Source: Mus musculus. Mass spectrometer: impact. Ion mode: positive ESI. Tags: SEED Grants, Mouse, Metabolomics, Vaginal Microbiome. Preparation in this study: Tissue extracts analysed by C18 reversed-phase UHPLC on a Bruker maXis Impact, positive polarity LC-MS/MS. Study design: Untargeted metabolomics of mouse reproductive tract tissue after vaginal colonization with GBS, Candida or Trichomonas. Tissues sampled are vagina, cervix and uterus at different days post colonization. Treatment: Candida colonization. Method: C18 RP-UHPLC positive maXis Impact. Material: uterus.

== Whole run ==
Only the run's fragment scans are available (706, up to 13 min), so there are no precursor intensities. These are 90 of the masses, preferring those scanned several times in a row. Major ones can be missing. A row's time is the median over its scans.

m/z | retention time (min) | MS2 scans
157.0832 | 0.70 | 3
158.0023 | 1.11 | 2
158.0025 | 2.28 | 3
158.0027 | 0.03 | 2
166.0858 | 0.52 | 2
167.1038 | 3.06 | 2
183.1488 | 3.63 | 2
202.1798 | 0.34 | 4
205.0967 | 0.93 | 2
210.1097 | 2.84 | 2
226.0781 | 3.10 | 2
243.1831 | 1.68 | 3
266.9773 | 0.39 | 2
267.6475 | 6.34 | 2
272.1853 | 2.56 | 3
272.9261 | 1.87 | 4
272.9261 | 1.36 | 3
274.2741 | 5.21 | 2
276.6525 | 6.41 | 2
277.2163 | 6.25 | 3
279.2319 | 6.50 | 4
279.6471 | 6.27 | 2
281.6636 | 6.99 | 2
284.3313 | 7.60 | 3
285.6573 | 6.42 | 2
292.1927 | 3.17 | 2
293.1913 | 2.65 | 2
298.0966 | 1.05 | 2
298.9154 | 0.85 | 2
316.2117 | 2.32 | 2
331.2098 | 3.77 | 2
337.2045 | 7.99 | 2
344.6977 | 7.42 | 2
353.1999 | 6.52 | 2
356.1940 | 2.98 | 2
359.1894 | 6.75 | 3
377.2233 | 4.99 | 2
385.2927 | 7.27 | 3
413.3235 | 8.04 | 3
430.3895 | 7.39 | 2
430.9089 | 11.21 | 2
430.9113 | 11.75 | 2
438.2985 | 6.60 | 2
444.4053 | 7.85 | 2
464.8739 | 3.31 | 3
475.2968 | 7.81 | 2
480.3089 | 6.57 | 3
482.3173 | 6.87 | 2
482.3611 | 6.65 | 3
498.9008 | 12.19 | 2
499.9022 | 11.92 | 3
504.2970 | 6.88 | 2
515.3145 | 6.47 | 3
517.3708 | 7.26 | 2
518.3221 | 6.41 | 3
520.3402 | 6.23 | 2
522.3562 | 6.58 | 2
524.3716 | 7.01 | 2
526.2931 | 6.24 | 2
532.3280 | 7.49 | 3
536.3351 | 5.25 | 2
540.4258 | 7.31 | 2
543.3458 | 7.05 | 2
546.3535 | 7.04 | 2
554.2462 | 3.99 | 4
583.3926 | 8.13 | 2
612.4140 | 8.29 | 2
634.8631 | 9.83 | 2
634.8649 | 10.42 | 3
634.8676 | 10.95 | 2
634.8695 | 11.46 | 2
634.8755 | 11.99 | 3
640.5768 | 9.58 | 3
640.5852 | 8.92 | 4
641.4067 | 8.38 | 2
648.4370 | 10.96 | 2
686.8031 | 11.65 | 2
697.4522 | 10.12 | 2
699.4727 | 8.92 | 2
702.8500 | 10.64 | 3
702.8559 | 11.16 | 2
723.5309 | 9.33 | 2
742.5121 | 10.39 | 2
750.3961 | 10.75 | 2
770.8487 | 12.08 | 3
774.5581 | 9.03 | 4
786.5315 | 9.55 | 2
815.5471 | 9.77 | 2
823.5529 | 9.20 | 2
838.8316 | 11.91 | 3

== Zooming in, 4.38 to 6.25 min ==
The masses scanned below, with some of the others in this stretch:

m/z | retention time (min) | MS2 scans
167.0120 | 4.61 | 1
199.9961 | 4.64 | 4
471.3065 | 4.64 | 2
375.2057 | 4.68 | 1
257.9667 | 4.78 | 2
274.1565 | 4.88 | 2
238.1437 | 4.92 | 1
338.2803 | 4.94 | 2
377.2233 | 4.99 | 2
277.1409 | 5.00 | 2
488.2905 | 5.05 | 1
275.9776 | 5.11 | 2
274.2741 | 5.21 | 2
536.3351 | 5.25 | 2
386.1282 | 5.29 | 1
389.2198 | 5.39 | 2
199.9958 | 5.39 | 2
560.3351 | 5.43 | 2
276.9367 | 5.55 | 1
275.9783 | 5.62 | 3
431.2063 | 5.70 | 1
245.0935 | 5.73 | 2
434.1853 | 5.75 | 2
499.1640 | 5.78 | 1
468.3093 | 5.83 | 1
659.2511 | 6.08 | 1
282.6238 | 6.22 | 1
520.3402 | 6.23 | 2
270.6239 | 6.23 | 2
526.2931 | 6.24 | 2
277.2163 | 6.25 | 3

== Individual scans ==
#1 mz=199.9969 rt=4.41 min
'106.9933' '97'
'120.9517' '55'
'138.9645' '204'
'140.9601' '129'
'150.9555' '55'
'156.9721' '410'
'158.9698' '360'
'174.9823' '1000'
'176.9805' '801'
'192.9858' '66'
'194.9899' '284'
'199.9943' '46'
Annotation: Likely inorganic or metal-containing ion. (p = 0.80)

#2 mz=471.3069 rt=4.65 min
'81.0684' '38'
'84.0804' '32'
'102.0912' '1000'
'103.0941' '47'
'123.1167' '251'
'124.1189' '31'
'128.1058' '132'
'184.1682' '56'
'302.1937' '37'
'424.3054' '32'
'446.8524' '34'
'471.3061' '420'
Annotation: C24H43N2O7+; most likely C24H42N2O7 as [M+H]+. No structure assigned. (p = 0.80).
Peaks: 102.0912 C5H12NO+; 123.1167 C9H15+; 128.1058 C7H14NO+; 471.3061 C24H43N2O7+ precursor

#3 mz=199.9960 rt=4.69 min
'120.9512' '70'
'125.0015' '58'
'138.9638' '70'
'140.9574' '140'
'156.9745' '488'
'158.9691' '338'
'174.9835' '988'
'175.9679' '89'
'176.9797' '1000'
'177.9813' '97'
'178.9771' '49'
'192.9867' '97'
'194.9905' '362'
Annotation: Likely inorganic or metal-containing ion. (p = 0.80)

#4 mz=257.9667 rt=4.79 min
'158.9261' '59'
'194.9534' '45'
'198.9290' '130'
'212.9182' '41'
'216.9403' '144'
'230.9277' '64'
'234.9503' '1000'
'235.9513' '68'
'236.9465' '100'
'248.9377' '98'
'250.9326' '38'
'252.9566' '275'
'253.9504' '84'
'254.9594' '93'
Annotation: Likely inorganic or metal-containing ion. (p = 0.80)

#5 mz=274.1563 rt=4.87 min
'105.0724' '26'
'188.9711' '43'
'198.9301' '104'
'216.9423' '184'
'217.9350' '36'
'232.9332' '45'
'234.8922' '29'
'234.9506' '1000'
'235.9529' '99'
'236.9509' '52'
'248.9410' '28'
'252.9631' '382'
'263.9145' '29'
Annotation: Likely inorganic or metal-containing ion. (p = 0.80)

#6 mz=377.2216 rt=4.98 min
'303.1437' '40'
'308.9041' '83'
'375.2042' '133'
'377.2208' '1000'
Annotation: Ion formula probably C24H29N2O2+. A better scan would help confirm this.

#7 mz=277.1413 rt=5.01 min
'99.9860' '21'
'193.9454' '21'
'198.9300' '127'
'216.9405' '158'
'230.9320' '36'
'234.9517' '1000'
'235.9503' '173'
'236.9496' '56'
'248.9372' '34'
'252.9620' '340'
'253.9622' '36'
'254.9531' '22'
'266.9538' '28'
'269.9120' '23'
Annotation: Likely inorganic or metal-containing ion. (p = 0.80)

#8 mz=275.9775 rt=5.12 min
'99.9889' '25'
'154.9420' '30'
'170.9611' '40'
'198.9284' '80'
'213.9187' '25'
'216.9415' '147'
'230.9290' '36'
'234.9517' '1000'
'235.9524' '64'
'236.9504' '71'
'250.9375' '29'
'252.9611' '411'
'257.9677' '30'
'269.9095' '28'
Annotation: Likely inorganic or metal-containing ion. (p = 0.80)

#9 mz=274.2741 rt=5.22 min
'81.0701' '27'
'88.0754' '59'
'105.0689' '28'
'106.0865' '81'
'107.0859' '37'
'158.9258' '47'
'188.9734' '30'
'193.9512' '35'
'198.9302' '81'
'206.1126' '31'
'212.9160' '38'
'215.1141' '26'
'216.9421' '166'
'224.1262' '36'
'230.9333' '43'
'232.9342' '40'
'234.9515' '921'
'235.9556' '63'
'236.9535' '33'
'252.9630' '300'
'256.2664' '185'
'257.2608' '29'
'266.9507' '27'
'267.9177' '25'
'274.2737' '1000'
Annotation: Composition C16H36NO2+; not identified further. Some main peaks are unassigned, so the spectrum may be mixed.

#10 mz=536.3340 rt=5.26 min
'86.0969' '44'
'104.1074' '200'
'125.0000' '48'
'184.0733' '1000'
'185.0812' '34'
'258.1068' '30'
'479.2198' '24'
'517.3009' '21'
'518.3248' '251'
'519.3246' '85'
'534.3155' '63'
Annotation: C26H51NO8P+; most likely C26H50NO8P as [M+H]+. No structure assigned. (p = 0.80). Class: Glycerophospholipids.
Peaks: 86.0969 C5H12N+; 104.1074 C5H14NO+; 125.0000 C2H6O4P+; 184.0733 C5H15NO4P+; 518.3248 C26H49NO7P+ (loss of H2O)

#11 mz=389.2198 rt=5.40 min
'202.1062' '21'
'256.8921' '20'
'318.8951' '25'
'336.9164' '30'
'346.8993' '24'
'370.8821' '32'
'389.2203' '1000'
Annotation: Ion formula probably C23H30N2NaO2+. A better scan would help confirm this.

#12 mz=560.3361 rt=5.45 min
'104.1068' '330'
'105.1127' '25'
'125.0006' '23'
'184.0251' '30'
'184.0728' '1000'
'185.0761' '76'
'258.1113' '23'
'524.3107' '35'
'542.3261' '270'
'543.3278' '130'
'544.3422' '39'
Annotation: Likely the lipid LPC 20:4;O (C28H50NO8P, [M+H]+). (p = 0.80).
Peaks: 104.1068 C5H14NO+; 184.0728 C5H15NO4P+

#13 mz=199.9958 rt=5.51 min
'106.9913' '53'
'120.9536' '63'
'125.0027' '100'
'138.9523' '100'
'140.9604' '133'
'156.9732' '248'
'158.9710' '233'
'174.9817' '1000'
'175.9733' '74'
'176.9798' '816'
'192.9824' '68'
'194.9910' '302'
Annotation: Likely inorganic or metal-containing ion. (p = 0.80)

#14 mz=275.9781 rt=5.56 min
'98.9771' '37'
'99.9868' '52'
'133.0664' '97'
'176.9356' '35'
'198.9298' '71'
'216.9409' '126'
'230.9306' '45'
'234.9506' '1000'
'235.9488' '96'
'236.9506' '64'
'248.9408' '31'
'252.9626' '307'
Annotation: Likely inorganic or metal-containing ion. (p = 0.80)

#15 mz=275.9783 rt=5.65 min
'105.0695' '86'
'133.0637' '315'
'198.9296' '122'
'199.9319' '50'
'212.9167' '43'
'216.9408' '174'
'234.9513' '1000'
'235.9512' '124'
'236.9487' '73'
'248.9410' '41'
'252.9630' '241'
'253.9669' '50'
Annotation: Likely inorganic or metal-containing ion. (p = 0.80)

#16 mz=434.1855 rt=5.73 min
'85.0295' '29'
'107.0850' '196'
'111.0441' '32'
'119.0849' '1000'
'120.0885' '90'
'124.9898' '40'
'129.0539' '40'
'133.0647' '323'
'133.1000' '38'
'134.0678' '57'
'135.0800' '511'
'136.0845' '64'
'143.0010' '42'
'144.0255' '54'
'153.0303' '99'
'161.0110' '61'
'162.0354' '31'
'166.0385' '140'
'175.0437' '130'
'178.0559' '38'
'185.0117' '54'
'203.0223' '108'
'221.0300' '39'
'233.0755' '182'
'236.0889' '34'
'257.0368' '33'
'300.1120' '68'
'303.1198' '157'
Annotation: No formula scored well. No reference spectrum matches.

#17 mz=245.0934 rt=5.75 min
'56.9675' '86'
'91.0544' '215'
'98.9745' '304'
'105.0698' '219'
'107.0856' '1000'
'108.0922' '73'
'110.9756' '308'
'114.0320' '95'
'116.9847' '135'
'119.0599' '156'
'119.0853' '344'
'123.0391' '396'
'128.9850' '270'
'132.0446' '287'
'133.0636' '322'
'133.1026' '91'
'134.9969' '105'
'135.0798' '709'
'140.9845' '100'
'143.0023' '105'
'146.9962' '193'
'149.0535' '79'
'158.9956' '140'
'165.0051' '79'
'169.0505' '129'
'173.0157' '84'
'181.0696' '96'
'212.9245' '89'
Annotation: No formula scored well. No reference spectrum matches.

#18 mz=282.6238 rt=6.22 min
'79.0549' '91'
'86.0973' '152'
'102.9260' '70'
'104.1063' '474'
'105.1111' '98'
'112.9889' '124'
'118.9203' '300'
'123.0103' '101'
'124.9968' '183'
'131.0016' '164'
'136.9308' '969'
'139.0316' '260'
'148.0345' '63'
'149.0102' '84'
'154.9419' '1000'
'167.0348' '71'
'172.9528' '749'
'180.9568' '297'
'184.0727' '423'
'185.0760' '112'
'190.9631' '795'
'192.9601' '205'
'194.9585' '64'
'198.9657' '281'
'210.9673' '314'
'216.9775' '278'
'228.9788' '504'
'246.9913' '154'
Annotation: Likely inorganic or metal-containing ion. (p = 0.80)

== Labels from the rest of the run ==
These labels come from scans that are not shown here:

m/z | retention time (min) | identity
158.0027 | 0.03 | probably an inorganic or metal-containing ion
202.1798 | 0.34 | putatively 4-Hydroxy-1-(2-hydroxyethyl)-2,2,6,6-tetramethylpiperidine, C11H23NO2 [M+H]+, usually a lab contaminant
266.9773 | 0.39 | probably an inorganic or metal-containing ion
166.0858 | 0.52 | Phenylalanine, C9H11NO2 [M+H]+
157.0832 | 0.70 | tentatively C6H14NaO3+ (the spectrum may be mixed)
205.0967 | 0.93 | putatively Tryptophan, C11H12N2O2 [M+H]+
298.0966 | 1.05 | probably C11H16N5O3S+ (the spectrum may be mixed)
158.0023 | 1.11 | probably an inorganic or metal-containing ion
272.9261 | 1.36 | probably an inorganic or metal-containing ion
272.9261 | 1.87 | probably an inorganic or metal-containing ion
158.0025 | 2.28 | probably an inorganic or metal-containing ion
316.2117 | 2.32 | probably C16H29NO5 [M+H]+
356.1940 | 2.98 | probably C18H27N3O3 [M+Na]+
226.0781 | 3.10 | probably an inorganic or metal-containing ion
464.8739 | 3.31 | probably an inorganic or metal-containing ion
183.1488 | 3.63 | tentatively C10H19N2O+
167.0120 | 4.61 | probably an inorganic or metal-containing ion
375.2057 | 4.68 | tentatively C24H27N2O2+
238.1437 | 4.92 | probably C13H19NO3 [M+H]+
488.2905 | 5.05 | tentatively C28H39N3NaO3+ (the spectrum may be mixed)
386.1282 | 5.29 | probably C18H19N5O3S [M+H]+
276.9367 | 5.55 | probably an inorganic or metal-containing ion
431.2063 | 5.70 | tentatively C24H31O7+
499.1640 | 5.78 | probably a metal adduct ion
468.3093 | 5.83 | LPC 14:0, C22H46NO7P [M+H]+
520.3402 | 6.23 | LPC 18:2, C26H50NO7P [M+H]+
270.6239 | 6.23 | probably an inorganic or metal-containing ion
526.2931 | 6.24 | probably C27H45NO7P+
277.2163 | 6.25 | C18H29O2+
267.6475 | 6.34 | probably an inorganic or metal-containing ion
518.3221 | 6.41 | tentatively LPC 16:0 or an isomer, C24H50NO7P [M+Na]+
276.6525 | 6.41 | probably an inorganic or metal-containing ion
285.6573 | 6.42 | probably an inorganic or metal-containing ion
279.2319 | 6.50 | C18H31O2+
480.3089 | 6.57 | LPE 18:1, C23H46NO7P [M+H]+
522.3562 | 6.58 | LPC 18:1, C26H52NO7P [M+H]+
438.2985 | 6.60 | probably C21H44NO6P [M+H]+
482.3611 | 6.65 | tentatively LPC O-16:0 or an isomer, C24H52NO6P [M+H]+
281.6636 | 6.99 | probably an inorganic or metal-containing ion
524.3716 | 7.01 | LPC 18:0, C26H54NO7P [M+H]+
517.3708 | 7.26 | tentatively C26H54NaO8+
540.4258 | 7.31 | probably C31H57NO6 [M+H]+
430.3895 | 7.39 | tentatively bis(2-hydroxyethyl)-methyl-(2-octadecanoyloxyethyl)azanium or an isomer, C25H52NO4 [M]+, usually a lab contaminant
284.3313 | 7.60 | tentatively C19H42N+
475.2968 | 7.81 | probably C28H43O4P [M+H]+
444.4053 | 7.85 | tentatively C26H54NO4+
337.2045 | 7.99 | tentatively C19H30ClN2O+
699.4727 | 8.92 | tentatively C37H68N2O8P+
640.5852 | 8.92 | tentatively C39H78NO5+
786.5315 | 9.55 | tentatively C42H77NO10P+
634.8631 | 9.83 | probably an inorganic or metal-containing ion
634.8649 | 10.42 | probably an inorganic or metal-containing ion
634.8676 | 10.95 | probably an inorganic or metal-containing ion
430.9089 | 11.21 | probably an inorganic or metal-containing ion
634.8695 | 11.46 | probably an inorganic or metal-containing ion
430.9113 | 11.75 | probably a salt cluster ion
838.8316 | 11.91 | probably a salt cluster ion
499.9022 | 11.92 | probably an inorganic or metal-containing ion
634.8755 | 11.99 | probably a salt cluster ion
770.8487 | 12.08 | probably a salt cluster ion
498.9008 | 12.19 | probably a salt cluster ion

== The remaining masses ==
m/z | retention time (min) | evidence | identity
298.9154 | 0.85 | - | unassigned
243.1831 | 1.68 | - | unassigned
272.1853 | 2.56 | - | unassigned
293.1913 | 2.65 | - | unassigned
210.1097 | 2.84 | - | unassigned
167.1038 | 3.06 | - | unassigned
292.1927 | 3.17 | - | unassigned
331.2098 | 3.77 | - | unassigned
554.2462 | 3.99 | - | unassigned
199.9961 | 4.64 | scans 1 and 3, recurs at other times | probably an inorganic or metal-containing ion (perhaps background, or a peak's tail)
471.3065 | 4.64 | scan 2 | probably C24H42N2O7 [M+H]+
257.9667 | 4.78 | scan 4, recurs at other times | probably an inorganic or metal-containing ion (perhaps background, or a peak's tail)
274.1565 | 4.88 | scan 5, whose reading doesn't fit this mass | unassigned
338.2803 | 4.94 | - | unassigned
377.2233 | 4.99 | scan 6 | tentatively C24H29N2O2+
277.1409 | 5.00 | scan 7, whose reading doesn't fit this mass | unassigned
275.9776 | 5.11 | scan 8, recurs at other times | probably an inorganic or metal-containing ion (perhaps background, or a peak's tail)
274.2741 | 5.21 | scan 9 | probably C16H36NO2+ (the spectrum may be mixed)
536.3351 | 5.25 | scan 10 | probably C26H50NO8P [M+H]+
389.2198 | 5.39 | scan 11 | tentatively C23H30N2NaO2+
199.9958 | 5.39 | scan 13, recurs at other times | probably an inorganic or metal-containing ion (perhaps background, or a peak's tail)
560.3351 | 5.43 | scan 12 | likely LPC 20:4;O, C28H50NO8P [M+H]+
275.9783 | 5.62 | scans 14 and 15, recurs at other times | probably an inorganic or metal-containing ion (perhaps background, or a peak's tail)
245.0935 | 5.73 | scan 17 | unassigned
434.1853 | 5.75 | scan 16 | unassigned
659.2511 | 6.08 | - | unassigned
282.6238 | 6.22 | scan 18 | probably an inorganic or metal-containing ion
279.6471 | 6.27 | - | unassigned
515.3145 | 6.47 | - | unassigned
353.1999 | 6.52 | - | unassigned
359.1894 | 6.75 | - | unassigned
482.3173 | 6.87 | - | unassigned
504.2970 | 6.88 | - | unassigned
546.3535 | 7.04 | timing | probably [M+Na]+ of the molecule that gives 524.3716 (LPC 18:0)
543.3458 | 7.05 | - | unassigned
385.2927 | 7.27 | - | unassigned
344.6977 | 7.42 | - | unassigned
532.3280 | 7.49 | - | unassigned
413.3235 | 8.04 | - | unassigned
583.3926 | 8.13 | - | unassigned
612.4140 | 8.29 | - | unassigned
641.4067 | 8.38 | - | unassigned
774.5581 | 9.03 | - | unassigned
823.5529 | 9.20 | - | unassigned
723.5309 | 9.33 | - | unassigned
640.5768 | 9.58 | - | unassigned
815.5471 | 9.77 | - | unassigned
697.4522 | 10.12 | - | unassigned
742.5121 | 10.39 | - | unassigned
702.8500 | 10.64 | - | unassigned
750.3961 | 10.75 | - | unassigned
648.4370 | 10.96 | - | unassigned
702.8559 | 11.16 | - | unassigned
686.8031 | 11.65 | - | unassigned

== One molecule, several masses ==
- At 7.01 min, 2 masses probably come from one molecule, LPC 18:0 (C26H54NO7P): 524.3716 [M+H]+ and 546.3535 [M+Na]+.